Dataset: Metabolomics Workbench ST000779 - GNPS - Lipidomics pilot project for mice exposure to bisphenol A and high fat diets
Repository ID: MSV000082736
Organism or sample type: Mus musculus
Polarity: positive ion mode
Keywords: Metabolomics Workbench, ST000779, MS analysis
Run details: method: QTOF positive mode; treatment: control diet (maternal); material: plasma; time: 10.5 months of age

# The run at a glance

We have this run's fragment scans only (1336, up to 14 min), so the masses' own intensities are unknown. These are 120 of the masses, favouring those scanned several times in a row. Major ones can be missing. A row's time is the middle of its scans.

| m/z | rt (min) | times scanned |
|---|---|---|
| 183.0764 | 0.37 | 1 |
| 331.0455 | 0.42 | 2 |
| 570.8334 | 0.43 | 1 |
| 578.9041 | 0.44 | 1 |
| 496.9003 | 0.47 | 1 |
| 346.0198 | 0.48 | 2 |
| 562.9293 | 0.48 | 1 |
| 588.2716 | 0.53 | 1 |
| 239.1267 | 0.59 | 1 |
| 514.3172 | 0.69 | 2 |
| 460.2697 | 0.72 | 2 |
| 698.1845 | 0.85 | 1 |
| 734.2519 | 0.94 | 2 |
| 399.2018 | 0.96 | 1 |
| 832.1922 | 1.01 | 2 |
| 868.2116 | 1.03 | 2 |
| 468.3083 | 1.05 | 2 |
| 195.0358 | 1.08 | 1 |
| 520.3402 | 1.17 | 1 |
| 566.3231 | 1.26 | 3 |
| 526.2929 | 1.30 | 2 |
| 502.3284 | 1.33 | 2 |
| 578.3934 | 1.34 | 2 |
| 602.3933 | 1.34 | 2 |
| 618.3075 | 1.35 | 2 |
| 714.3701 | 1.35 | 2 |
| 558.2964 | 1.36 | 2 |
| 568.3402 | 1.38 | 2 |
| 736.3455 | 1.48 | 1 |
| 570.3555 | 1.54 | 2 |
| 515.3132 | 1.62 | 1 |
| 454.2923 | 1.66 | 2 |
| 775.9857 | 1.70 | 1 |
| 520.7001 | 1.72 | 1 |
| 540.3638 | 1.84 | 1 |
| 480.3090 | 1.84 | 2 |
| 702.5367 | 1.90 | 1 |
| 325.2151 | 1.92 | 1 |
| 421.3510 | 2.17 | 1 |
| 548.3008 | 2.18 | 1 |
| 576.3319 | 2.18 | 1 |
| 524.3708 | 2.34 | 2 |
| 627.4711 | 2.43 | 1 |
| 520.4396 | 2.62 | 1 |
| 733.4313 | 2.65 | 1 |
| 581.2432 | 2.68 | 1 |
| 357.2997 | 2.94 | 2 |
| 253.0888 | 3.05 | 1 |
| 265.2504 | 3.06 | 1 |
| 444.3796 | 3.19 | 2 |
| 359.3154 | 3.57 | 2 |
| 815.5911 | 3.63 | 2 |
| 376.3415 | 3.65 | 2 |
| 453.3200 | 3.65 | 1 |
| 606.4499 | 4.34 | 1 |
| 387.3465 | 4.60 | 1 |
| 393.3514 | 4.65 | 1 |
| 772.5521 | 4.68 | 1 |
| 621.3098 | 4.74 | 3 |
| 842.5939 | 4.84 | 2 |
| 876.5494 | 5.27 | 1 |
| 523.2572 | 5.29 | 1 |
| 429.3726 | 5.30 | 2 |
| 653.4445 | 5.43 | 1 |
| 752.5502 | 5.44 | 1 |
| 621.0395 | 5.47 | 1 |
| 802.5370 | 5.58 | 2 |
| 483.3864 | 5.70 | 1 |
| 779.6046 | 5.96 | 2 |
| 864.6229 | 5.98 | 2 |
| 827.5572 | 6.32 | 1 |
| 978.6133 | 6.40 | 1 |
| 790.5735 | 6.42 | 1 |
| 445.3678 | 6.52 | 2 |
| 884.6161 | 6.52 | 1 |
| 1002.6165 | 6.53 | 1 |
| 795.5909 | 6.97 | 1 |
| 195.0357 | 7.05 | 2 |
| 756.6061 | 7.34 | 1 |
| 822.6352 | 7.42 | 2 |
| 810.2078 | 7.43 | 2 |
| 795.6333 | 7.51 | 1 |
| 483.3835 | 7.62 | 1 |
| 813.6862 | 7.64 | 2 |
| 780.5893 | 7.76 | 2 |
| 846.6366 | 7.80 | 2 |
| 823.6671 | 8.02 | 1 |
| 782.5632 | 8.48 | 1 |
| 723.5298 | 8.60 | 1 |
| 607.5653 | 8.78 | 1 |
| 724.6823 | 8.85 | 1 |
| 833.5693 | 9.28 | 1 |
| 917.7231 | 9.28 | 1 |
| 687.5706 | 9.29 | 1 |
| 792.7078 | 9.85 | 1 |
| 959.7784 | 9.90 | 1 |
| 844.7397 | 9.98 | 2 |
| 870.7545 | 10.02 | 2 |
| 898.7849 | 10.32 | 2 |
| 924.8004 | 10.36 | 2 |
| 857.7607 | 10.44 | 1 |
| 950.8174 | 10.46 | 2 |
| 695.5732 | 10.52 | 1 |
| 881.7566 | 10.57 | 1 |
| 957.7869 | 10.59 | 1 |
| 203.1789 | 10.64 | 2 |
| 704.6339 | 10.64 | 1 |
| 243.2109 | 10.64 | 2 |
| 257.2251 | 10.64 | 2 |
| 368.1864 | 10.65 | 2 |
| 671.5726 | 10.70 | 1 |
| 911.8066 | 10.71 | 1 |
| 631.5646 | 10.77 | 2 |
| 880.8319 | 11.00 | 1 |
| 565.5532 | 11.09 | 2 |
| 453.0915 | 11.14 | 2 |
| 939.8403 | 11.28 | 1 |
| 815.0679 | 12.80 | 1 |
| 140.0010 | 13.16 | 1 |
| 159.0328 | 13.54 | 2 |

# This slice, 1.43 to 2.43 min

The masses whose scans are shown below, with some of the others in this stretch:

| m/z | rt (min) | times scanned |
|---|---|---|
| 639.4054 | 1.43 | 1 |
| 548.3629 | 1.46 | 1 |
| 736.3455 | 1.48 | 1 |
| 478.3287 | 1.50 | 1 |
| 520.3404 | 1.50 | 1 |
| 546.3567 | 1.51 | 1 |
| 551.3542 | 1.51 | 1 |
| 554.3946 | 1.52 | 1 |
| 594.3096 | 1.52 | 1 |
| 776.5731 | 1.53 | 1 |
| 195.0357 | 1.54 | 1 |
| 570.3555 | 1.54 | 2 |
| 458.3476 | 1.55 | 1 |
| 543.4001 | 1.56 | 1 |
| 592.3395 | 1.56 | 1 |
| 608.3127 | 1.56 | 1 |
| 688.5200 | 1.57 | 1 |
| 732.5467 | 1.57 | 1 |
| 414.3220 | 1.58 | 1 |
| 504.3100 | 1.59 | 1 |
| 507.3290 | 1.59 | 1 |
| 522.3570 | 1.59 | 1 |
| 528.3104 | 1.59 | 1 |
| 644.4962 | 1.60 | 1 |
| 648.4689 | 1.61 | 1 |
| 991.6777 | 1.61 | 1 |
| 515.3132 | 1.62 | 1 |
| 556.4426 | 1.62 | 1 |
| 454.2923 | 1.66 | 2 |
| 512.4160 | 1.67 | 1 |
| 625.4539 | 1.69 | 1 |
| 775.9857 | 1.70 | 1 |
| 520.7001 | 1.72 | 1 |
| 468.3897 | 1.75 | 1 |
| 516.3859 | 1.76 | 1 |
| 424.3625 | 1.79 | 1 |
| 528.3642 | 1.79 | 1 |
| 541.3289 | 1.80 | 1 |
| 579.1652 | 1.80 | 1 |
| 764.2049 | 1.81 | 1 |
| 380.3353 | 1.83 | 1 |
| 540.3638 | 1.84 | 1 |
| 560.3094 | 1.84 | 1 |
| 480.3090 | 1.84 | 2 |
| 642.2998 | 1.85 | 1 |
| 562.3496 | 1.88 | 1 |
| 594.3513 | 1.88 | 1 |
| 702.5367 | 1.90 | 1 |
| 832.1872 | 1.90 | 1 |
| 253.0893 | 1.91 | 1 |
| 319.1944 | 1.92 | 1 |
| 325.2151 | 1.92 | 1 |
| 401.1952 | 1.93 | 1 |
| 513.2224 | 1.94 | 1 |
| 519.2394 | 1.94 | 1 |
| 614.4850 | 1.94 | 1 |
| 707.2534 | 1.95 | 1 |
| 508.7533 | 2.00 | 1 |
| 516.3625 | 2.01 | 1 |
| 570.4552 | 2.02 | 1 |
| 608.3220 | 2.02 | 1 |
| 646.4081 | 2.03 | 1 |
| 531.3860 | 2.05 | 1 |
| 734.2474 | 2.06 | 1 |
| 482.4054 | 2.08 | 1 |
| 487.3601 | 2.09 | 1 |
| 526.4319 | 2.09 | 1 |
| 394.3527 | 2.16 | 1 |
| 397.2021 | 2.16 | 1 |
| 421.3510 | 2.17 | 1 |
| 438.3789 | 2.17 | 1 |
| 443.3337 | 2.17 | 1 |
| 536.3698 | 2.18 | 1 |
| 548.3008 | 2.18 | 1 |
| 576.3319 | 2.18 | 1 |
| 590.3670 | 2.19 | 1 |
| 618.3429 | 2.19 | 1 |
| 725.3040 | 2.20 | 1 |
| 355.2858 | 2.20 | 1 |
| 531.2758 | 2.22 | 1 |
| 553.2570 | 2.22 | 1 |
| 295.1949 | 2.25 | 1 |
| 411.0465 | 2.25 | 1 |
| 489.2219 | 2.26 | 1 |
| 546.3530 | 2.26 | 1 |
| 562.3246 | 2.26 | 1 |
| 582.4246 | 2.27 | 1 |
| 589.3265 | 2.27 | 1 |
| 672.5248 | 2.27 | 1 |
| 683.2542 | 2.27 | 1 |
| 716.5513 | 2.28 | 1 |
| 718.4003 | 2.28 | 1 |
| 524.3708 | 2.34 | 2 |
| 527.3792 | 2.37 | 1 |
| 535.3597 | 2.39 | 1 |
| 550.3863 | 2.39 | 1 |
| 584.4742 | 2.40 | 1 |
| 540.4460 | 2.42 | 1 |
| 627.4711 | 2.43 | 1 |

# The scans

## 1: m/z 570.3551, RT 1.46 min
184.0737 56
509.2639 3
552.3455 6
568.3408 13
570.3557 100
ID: Ion C30H53NO7P+, likely [M+H]+ of C30H52NO7P; structure open. (p = 0.93). Likely class: Glycerophospholipids.
Peaks:
  184.0737 C5H15NO4P+
  552.3455 C30H51NO6P+ (loss of H2O)
  570.3557 C30H53NO7P+ (precursor)

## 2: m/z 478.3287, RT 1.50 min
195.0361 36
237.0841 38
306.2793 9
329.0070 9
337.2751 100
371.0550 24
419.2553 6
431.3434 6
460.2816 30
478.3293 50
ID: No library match. Formula candidates: C24H49NO6P+ 0.51. The first would be C24H48NO6P as [M+H]+. If C24H49NO6P+: assigned product ions: 419.2553 C21H40O6P+, 337.2751 C21H37O3+, 306.2793 C20H36NO+.

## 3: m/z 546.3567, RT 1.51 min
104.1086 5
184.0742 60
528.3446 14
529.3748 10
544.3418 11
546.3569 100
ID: LPC 20:3, C28H52NO7P, [M+H]+; lysophosphatidylcholine by its class-specific fragments. The chain is known only by its carbons and double bonds.
Peaks:
  184.0742 C5H15NO4P+
  528.3446 C28H51NO6P+ (loss of H2O)
  546.3569 C28H53NO7P+ (precursor)

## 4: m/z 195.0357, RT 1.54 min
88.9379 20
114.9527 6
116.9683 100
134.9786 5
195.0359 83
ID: Reads as inorganic or metal-containing ion. (p = 0.80)

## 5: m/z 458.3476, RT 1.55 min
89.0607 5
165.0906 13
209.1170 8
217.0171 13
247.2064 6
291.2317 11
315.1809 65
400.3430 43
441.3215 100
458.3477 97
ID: Ion formula C25H48NO6+; adduct and structure open. (p = 0.99).
Peaks:
  165.0906 C10H13O2+
  209.1170 C12H17O3+
  247.2064 C17H27O+
  315.1809 C16H27O6+
  400.3430 C23H46NO4+ (loss of C2H2O2)
  441.3215 C25H45O6+ (loss of NH3)
  458.3477 C25H48NO6+ (precursor)

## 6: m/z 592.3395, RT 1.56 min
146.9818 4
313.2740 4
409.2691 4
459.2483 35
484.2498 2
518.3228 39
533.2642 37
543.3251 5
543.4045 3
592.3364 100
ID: Elutes with scan 1, and the two masses fit one molecule, C30H52NO7P, as [M+H]+ there and [M+Na]+ here. The ion is then C30H52NNaO7P+.
Peaks:
  146.9818 C2H5NaO4P+
  313.2740 C19H37O3+
  459.2483 C21H41NaO7P+
  484.2498 C24H39NO7P+
  533.2642 C27H43NaO7P+ (loss of C3H9N)
  592.3364 C30H52NNaO7P+ (precursor)

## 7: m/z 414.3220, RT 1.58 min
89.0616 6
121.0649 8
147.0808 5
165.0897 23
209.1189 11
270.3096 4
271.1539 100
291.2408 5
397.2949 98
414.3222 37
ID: Ion formula C23H44NO5+; adduct and structure open. (p = 1.00).
Peaks:
  121.0649 C8H9O+
  147.0808 C10H11O+
  209.1189 C12H17O3+
  271.1539 C14H23O5+
  397.2949 C23H41O5+ (loss of NH3)
  414.3222 C23H44NO5+ (precursor)

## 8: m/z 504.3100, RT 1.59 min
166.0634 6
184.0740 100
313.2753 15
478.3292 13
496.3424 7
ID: A weak lead: LPC 17:3, C25H46NO7P, [M+H]+. (p = 0.59).
Peaks:
  166.0634 C5H13NO3P+
  184.0740 C5H15NO4P+
  313.2753 C19H37O3+

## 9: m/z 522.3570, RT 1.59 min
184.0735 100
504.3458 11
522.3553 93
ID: Ion formula C26H53NO7P+; adduct and structure open. (p = 1.00). Likely class: Glycerophospholipids.
Peaks:
  184.0735 C5H15NO4P+
  504.3458 C26H51NO6P+ (loss of H2O)
  522.3553 C26H53NO7P+ (precursor)

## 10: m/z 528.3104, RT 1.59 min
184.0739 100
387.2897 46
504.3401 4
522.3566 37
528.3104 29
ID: Ion formula probably C27H47NO7P+. (p = 0.76). Likely class: Glycerophospholipids.
Peaks:
  184.0739 C5H15NO4P+
  387.2897 C25H39O3+
  528.3104 C27H47NO7P+ (precursor)

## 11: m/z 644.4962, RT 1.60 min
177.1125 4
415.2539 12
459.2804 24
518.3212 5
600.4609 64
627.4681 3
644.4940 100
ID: Ion C32H70NO11+, likely [M+NH4]+ of C32H66O11; structure open.

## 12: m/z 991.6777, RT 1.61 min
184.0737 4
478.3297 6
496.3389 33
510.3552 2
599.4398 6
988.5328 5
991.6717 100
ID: Ion formula probably C48H101N2O14P2+. (p = 0.82).
Peaks:
  184.0737 C5H15NO4P+
  478.3297 C24H49NO6P+
  991.6717 C48H101N2O14P2+ (precursor)

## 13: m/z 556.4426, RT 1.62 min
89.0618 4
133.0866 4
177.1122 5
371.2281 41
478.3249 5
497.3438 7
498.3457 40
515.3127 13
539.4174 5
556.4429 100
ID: Ion formula C28H62NO9+; adduct and structure open. A better scan would help confirm this.

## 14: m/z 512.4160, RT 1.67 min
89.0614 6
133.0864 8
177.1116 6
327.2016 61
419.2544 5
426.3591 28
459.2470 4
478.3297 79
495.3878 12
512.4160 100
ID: Ion formula C26H58NO8+; adduct and structure open. (p = 0.95). Likely class: Organooxygen compounds. A better scan would help confirm this.
Peaks:
  133.0864 C6H13O3+
  327.2016 C14H31O8+
  426.3591 C25H48NO4+
  512.4160 C26H58NO8+ (precursor)

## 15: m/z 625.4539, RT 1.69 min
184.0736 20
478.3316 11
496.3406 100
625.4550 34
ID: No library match. Formula candidates: C33H61N4O7+ 0.15.

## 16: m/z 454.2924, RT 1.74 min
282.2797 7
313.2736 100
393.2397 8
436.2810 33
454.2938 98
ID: lysophosphatidylethanolamine; LPE 16:0; C21H44NO7P; [M+H]+.
Peaks:
  282.2797 C18H36NO+
  313.2736 C19H37O3+
  393.2397 C19H38O6P+ (loss of C2H7NO)
  454.2938 C21H45NO7P+ (precursor)

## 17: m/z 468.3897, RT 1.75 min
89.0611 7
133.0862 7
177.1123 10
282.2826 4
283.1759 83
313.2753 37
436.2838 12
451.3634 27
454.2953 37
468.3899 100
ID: Ion C24H54NO7+, likely [M+NH4]+ of C24H50O7; structure open. A better scan would help confirm this. (p = 0.76).
Peaks:
  283.1759 C12H27O7+
  451.3634 C24H51O7+ (loss of NH3)
  468.3899 C24H54NO7+ (precursor)
Candidates for C24H50O7 [M+NH4]+, with the chance of each:
  Hexaethylene glycol monododecyl ether, CCCCCCCCCCCCOCCOCCOCCOCCOCCOCCO, p=0.33
  none of these, p=0.67

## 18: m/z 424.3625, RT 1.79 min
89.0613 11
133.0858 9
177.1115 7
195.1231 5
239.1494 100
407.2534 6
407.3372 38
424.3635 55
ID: [M+NH4]+ of C22H46O6; probably Laureth-5, CCCCCCCCCCCCOCCOCCOCCOCCOCCO or a near isomer. (p = 0.78).
Peaks:
  195.1231 C8H19O5+
  239.1494 C10H23O6+
  407.3372 C22H47O6+ (loss of NH3)
  424.3635 C22H50NO6+ (precursor)

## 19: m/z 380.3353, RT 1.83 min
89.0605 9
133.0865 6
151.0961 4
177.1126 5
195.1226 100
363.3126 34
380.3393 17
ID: [M+NH4]+ of C20H42O5; probably 3,6,9,12-Tetraoxatetracosan-1-ol, CCCCCCCCCCCCOCCOCCOCCOCCO or a near isomer. (p = 0.79). Likely class: Organooxygen compounds.
Peaks:
  151.0961 C6H15O4+
  195.1226 C8H19O5+
  363.3126 C20H43O5+ (loss of NH3)
  380.3393 C20H46NO5+ (precursor)

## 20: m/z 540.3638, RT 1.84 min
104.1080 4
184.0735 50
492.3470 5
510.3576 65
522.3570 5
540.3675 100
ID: A weak lead: LPC 18:0;O, C26H54NO8P, [M+H]+. (p = 0.85).
Peaks:
  104.1080 C5H14NO+
  184.0735 C5H15NO4P+
  492.3470 C25H51NO6P+ (loss of CH4O2)
  510.3576 C25H53NO7P+ (loss of CH2O)
  522.3570 C26H53NO7P+ (loss of H2O)
  540.3675 C26H55NO8P+ (precursor)

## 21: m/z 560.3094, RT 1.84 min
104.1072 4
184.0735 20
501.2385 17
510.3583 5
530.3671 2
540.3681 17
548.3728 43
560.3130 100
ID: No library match. Formula: undetermined. Precursor loses C3H9N to 501.2385. Fragments with one fitting formula: 104.1072 C5H14NO+.

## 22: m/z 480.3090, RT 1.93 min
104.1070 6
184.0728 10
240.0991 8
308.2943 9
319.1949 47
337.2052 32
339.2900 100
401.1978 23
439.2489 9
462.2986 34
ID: Ion formula C23H47NO7P+; adduct and structure open. (p = 1.00). Likely class: Glycerophospholipids.
Peaks:
  104.1070 C5H14NO+
  240.0991 C8H19NO5P+
  308.2943 C20H38NO+
  339.2900 C21H39O3+
  462.2986 C23H45NO6P+ (loss of H2O)

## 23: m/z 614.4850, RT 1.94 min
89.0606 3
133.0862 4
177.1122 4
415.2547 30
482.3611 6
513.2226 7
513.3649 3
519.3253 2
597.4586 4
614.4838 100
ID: Ion formula probably C31H68NO10+. (p = 0.59).
Peaks:
  89.0606 C4H9O2+
  133.0862 C6H13O3+
  177.1122 C8H17O4+
  415.2547 C18H39O10+
  482.3611 C28H50O6+•
  513.3649 C25H53O10+
  597.4586 C31H65O10+ (loss of NH3)
  614.4838 C31H68NO10+ (precursor)
Candidates for C31H64O10 [M+NH4]+, with the chance of each:
  CCCCCCCCCCCCCOCCOCCOCCOCCOCCOCCOCCOCCOCCO, p=0.20
  CC(C)CCCCCCCCCCOCCOCCOCCOCCOCCOCCOCCOCCOCCO, p=0.03
  none of these, p=0.77

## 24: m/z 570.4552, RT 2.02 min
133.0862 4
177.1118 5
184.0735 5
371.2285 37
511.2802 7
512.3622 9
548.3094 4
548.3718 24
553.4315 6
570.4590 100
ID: Ion C29H64NO9+, likely [M+NH4]+ of C29H60O9; structure open. A better scan would help confirm this. (p = 0.77).
Peaks:
  133.0862 C6H13O3+
  177.1118 C8H17O4+
  371.2285 C16H35O9+
  553.4315 C29H61O9+ (loss of NH3)
  570.4590 C29H64NO9+ (precursor)
Candidates for C29H60O9 [M+NH4]+, with the chance of each:
  CCCCCCCCCCCC(C)OCCOCCOCCOCCOCCOCCOCCOCCO, p=0.17
  CCCCCCCCCCCCCOCCOCCOCCOCCOCCOCCOCCOCCO, p=0.05
  none of these, p=0.78

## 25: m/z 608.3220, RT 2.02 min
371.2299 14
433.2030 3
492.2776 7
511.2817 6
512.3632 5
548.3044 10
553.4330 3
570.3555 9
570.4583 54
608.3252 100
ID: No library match. Formula: undetermined. Precursor loses C2H4O2 to 548.3044.

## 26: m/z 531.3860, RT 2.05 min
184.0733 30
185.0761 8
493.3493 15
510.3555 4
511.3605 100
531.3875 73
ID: Ion formula probably C27H56NaO8+. This ion alone may not settle the call.

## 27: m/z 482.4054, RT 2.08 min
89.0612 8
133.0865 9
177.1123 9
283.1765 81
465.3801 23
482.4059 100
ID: Ion C25H56NO7+, likely [M+NH4]+ of C25H52O7; structure open. (p = 0.94). Likely class: Organooxygen compounds.
Peaks:
  283.1765 C12H27O7+
  465.3801 C25H53O7+ (loss of NH3)
  482.4059 C25H56NO7+ (precursor)
Candidates for C25H52O7 [M+NH4]+, with the chance of each:
  CCCCCCCCCCCCCOCCOCCOCCOCCOCCOCCO, p=0.22
  CCCCCCCCCCCC(C)OCCOCCOCCOCCOCCOCCO (in silico), p=0.10
  none of these, p=0.68

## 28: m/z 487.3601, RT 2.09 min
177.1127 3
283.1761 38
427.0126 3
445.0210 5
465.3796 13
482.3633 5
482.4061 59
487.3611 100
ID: Appears at about the same time as scan 27, and together they fit one molecule, C25H52O7, as [M+NH4]+ there and [M+Na]+ here. That would make the ion C25H52NaO7+.

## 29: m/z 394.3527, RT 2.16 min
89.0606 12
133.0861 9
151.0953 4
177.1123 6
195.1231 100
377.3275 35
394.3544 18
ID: Ion C21H48NO5+, likely [M+NH4]+ of C21H44O5; structure open. (p = 0.95). Likely class: Organooxygen compounds.
Peaks:
  195.1231 C8H19O5+
  377.3275 C21H45O5+ (loss of NH3)
  394.3544 C21H48NO5+ (precursor)
Candidates for C21H44O5 [M+NH4]+, with the chance of each:
  2-[2-[2-(2-tridecoxyethoxy)ethoxy]ethoxy]ethanol, CCCCCCCCCCCCCOCCOCCOCCOCCO, p=0.26
  2-[2-[2-[2-(11-methyldodecoxy)ethoxy]ethoxy]ethoxy]ethanol, CC(C)CCCCCCCCCCOCCOCCOCCOCCO, p=0.03
  none of these, p=0.71

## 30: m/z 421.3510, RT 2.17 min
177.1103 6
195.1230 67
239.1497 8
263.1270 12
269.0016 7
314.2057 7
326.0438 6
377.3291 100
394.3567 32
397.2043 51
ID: Ion formula probably C23H49O6+. This ion alone may not settle the call. (p = 0.75).
Peaks:
  195.1230 C8H19O5+
  239.1497 C10H23O6+
  377.3291 C21H45O5+ (loss of C2H4O)

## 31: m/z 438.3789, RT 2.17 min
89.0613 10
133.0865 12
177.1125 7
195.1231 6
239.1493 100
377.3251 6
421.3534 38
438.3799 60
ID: Ion C23H52NO6+, likely [M+NH4]+ of C23H48O6; structure open. (p = 0.98). Likely class: Organooxygen compounds.
Peaks:
  195.1231 C8H19O5+
  239.1493 C10H23O6+
  421.3534 C23H49O6+ (loss of NH3)
  438.3799 C23H52NO6+ (precursor)
Candidates for C23H48O6 [M+NH4]+, with the chance of each:
  2-[2-[2-[2-(2-tridecoxyethoxy)ethoxy]ethoxy]ethoxy]ethanol, CCCCCCCCCCCCCOCCOCCOCCOCCOCCO, p=0.20
  CCCCCCCCCCCC(C)OCCOCCOCCOCCOCCO (in silico), p=0.08
  CC(C)CC(C)CCCC(C)CCOCCOCCOCCOCCOCCO, p=0.03
  none of these, p=0.69

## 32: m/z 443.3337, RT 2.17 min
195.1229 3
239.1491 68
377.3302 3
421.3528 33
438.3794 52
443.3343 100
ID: Comes out with scan 31, and the two masses fit one molecule, C23H48O6, as [M+NH4]+ there and [M+Na]+ here. That would make the ion C23H48NaO6+.

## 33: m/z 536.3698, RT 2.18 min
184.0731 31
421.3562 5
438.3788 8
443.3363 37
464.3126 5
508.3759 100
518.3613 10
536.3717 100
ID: Lipid: LPC 19:1 (C27H54NO7P, [M+H]+). The chain is known only by its carbons and double bonds.
Peaks:
  184.0731 C5H15NO4P+
  464.3126 C23H47NO6P+ (loss of C4H8O)
  508.3759 C26H55NO6P+ (loss of CO)
  518.3613 C27H53NO6P+ (loss of H2O)
  536.3717 C27H55NO7P+ (precursor)

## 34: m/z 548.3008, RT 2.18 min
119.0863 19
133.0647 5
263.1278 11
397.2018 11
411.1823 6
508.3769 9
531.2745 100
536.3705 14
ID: Ion C33H42NO6+, likely [M+NH4]+ of C33H38O6; structure open. (p = 0.88).
Peaks:
  119.0863 C9H11+
  133.0647 C9H9O+
  263.1278 C15H19O4+
  397.2018 C24H29O5+
  411.1823 C24H27O6+
  531.2745 C33H39O6+ (loss of NH3)

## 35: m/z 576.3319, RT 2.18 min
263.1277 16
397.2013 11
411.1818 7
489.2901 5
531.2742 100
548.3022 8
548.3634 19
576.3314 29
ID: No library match. Formula candidates: C35H46NO6+ 0.50. If C35H46NO6+: assigned product ions: 548.3022 C33H42NO6+, 531.2742 C33H39O6+, 411.1818 C24H27O6+, 397.2013 C24H29O5+, 263.1277 C15H19O4+. Precursor loses C2H7N to 531.2742.

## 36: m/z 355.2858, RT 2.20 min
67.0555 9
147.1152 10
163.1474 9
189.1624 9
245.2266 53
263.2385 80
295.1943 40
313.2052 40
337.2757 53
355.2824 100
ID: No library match. Formula candidates: C21H39O4+ 0.82. The first would be C21H38O4 as [M+H]+. If C21H39O4+: peaks explained: 337.2757 C21H37O3+, 263.2385 C18H31O+, 245.2266 C18H29+. Precursor loses H2O to 337.2757.

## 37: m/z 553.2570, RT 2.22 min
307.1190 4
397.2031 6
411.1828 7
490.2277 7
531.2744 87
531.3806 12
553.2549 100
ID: Comes out with scan 34, and together they fit one molecule, C33H38O6, as [M+NH4]+ there and [M+Na]+ here. The ion is then C33H38NaO6+.

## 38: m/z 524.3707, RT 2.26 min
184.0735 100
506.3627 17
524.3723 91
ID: [M+H]+ of LPC 18:0, C26H54NO7P (rule-based lipid annotation). The spectrum gives chain length, not branching or attachment site.
Peaks:
  184.0735 C5H15NO4P+
  506.3627 C26H53NO6P+ (loss of H2O)
  524.3723 C26H55NO7P+ (precursor)

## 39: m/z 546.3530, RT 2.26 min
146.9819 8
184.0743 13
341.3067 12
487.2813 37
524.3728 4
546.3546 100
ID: Appears at about the same time as scan 38, and the two masses fit one molecule, C26H54NO7P, as [M+H]+ there and [M+Na]+ here. Likely the lipid LPC 18:0 or its isomer PC O-18:0 (C26H54NO7P, [M+Na]+). (p = 0.73).
Peaks:
  146.9819 C2H5NaO4P+
  341.3067 C21H41O3+
  487.2813 C23H45NaO7P+ (loss of C3H9N)
  546.3546 C26H54NNaO7P+ (precursor)

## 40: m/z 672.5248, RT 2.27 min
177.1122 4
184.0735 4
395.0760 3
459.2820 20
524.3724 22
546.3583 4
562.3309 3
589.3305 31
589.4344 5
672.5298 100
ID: Ion formula probably C34H74NO11+. This spectrum alone may not be enough to confirm it.

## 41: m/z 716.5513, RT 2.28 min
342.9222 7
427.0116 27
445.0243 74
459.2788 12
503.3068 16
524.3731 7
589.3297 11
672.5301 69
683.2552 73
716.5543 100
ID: Ion formula probably C36H78NO12+. A better scan would help confirm this.

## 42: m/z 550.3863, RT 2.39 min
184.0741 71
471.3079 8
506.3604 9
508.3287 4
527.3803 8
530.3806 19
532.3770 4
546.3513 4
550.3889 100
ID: Ion C28H57NO7P+, likely [M+H]+ of C28H56NO7P; structure open. (p = 0.99). Likely class: Glycerophospholipids.
Peaks:
  184.0741 C5H15NO4P+
  506.3604 C26H53NO6P+ (loss of C2H4O)
  532.3770 C28H55NO6P+ (loss of H2O)
  550.3889 C28H57NO7P+ (precursor)

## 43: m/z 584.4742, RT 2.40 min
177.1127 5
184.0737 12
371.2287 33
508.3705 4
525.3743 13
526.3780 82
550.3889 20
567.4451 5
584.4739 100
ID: Ion formula C30H66NO9+; adduct and structure open. A better scan would help confirm this.

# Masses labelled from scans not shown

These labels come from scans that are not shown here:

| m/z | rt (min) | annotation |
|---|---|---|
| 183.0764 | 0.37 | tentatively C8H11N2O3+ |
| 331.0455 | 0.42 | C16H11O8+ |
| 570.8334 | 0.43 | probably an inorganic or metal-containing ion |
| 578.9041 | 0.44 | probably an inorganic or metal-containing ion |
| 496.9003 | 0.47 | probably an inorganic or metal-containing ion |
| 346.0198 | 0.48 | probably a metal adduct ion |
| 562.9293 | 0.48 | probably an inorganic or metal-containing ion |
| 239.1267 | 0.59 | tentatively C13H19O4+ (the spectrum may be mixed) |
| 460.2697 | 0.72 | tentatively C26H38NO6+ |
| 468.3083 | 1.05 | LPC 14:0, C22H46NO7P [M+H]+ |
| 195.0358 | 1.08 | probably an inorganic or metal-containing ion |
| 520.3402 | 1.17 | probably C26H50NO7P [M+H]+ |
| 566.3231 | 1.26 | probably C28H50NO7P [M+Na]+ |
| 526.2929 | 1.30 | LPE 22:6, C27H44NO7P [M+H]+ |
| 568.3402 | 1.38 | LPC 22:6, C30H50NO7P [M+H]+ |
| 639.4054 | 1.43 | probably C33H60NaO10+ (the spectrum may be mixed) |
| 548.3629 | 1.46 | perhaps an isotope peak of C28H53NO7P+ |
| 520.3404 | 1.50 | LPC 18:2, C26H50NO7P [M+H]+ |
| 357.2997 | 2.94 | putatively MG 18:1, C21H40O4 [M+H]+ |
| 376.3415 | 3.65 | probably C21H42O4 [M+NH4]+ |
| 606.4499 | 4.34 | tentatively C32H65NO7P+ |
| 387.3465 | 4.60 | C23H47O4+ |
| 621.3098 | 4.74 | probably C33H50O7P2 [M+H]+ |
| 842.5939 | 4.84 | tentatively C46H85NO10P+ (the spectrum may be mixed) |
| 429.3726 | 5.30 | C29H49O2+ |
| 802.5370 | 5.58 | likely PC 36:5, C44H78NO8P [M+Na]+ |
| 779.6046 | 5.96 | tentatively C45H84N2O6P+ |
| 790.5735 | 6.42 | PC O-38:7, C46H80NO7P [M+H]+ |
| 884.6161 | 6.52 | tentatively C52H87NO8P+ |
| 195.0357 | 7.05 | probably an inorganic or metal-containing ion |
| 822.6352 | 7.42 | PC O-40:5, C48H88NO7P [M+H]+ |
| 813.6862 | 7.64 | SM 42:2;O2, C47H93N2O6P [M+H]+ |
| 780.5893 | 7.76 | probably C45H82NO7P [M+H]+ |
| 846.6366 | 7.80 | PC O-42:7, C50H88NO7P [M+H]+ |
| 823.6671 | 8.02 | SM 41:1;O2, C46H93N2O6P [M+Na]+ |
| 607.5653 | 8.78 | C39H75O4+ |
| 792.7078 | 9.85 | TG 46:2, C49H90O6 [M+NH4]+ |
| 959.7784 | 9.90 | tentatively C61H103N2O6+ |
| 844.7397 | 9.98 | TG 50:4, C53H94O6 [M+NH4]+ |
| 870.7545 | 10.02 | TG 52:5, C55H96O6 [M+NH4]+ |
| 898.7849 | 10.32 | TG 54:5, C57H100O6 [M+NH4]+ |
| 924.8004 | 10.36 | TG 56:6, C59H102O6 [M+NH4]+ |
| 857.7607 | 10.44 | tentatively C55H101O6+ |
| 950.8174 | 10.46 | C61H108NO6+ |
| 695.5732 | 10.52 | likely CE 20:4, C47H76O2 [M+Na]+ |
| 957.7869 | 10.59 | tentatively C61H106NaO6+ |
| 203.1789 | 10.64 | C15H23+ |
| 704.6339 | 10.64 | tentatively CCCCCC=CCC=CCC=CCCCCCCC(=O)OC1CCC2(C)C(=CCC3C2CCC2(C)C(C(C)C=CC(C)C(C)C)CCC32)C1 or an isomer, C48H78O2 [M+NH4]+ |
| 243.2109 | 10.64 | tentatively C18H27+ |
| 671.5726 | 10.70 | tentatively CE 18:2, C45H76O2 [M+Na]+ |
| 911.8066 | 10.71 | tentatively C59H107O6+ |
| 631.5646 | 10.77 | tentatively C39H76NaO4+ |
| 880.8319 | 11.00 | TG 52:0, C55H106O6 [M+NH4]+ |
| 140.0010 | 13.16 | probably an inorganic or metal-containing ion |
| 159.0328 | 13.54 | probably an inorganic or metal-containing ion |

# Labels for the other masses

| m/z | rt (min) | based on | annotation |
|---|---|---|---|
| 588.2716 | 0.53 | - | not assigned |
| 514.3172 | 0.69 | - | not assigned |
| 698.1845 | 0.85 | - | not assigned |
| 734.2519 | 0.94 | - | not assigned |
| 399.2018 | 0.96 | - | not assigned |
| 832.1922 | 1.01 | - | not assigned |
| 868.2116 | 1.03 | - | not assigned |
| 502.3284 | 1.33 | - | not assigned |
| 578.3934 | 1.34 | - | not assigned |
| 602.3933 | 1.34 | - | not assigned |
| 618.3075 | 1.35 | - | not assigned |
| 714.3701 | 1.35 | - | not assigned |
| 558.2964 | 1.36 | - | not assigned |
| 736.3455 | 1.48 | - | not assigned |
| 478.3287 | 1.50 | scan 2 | not assigned |
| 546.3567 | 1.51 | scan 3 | LPC 20:3, C28H52NO7P [M+H]+ |
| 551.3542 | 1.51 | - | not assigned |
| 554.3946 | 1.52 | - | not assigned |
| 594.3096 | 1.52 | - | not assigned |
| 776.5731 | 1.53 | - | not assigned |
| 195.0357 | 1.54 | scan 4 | probably an inorganic or metal-containing ion |
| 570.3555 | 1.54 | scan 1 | probably C30H52NO7P [M+H]+ |
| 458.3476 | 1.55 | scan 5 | C25H48NO6+ |
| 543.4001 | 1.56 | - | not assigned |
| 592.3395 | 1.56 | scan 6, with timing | probably [M+Na]+ of the molecule that gives 570.3555 (C30H52NO7P) |
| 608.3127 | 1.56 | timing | probably [M+K]+ of the molecule that gives 570.3555 (C30H52NO7P) |
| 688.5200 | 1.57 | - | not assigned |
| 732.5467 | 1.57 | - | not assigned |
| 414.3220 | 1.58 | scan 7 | C23H44NO5+ |
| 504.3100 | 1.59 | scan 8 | tentatively LPC 17:3, C25H46NO7P [M+H]+ |
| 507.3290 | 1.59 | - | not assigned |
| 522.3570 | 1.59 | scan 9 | C26H53NO7P+ |
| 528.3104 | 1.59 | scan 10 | tentatively C27H47NO7P+ |
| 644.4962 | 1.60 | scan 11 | probably C32H66O11 [M+NH4]+ |
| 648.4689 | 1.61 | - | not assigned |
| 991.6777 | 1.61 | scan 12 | tentatively C48H101N2O14P2+ |
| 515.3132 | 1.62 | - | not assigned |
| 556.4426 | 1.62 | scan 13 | probably C28H62NO9+, in a PEG-type series, so probably a contaminant |
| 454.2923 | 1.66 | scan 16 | LPE 16:0, C21H44NO7P [M+H]+ |
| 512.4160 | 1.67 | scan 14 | probably C26H58NO8+, in a PEG-type series, so probably a contaminant |
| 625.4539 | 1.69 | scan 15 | not assigned |
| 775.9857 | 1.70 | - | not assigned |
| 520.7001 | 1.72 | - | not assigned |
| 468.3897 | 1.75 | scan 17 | probably C24H50O7 [M+NH4]+, in a PEG-type series, so probably a contaminant |
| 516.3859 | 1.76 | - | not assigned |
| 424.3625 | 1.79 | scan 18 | likely Laureth-5 or an isomer, C22H46O6 [M+NH4]+, usually a lab contaminant |
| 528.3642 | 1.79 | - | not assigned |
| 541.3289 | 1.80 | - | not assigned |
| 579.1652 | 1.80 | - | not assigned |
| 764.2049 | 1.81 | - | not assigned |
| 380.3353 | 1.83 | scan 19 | likely 3,6,9,12-Tetraoxatetracosan-1-ol or an isomer, C20H42O5 [M+NH4]+, usually a lab contaminant |
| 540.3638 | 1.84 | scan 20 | tentatively LPC 18:0;O, C26H54NO8P [M+H]+ |
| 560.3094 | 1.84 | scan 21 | not assigned |
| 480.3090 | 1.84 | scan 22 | C23H47NO7P+ |
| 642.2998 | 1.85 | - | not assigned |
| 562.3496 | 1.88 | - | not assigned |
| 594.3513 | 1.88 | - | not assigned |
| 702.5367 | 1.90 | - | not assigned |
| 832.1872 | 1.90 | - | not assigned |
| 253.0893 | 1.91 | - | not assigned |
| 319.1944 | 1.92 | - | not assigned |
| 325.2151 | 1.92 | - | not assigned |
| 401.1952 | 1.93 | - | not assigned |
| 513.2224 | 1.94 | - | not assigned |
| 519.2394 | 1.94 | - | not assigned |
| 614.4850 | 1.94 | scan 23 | tentatively C31H68NO10+ |
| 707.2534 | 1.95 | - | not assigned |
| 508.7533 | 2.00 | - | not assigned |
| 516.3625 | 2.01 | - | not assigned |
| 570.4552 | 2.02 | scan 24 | probably C29H60O9 [M+NH4]+ |
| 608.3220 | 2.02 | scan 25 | not assigned |
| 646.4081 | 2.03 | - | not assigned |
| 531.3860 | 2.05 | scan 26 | tentatively C27H56NaO8+ |
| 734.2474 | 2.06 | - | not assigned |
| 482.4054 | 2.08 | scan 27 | probably C25H52O7 [M+NH4]+ |
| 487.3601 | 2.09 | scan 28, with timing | probably [M+Na]+ of the molecule that gives 482.4054 (C25H52O7) |
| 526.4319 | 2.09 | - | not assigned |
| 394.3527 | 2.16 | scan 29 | probably C21H44O5 [M+NH4]+ |
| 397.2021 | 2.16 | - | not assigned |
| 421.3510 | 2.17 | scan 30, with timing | probably [M+H]+ of the molecule that gives 438.3789 (C23H48O6) |
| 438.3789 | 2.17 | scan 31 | probably C23H48O6 [M+NH4]+ |
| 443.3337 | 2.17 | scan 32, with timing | probably [M+Na]+ of the molecule that gives 438.3789 (C23H48O6) |
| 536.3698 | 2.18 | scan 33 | LPC 19:1, C27H54NO7P [M+H]+ |
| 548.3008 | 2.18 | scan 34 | probably C33H38O6 [M+NH4]+ |
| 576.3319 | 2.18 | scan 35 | not assigned |
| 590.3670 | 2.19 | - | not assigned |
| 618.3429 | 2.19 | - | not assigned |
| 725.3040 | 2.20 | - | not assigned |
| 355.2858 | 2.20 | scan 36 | not assigned |
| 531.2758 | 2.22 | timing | probably [M+H]+ of the molecule that gives 548.3008 (C33H38O6) |
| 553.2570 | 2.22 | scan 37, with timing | probably [M+Na]+ of the molecule that gives 548.3008 (C33H38O6) |
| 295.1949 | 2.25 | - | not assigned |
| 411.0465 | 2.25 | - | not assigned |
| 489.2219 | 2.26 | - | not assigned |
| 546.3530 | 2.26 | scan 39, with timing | probably [M+Na]+ of the molecule that gives 524.3708 (LPC 18:0) |
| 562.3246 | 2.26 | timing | probably [M+K]+ of the molecule that gives 524.3708 (LPC 18:0) |
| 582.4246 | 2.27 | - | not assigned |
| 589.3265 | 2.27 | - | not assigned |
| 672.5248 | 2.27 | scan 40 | tentatively C34H74NO11+ |
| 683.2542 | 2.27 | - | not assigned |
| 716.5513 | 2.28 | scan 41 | tentatively C36H78NO12+ |
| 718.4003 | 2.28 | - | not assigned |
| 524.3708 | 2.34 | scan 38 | LPC 18:0, C26H54NO7P [M+H]+ |
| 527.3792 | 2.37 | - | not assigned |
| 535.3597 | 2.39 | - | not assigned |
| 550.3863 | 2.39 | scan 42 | probably C28H56NO7P [M+H]+ |
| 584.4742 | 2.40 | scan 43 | probably C30H66NO9+ |
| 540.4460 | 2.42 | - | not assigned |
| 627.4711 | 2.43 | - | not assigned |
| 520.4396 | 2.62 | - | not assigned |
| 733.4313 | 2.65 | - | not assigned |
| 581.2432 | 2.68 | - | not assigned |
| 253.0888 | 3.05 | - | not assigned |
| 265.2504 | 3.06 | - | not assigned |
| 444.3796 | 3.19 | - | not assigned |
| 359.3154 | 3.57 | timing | probably [M+H]+ of the molecule that gives 376.3415 (C21H42O4) |
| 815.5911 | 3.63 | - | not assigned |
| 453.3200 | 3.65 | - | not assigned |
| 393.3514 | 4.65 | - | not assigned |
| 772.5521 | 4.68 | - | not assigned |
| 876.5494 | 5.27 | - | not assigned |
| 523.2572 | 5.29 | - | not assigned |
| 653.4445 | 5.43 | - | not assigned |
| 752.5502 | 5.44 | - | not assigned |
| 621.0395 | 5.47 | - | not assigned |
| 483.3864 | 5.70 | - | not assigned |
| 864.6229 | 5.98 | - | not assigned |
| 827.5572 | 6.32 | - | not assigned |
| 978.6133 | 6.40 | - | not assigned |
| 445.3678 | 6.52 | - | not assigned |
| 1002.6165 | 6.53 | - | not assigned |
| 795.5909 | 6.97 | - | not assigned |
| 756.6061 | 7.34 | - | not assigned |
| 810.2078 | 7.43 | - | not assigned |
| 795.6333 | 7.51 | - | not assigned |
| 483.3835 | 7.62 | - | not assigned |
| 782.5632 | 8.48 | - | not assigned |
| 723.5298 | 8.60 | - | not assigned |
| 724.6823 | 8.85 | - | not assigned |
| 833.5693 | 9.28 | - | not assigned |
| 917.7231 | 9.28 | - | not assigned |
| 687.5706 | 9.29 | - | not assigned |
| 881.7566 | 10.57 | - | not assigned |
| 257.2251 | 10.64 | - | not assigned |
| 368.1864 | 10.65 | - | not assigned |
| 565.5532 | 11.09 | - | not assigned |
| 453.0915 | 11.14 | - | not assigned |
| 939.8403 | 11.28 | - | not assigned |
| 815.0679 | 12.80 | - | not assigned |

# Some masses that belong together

- At 1.54 min, 3 masses probably come from one molecule, C30H52NO7P: 570.3555 [M+H]+, 592.3395 [M+Na]+ and 608.3127 [M+K]+.
- At 2.08 min, 2 masses probably come from one molecule, C25H52O7: 482.4054 [M+NH4]+ and 487.3601 [M+Na]+.
- At 2.17 min, 3 masses probably come from one molecule, C23H48O6: 438.3789 [M+NH4]+, 421.3510 [M+H]+ and 443.3337 [M+Na]+.
- At 2.18 min, 3 masses probably come from one molecule, C33H38O6: 548.3008 [M+NH4]+, 531.2758 [M+H]+ and 553.2570 [M+Na]+.
- At 2.34 min, 3 masses probably come from one molecule, LPC 18:0 (C26H54NO7P): 524.3708 [M+H]+, 546.3530 [M+Na]+ and 562.3246 [M+K]+.
- At 3.65 min, 2 masses probably come from one molecule, C21H42O4: 376.3415 [M+NH4]+ and 359.3154 [M+H]+.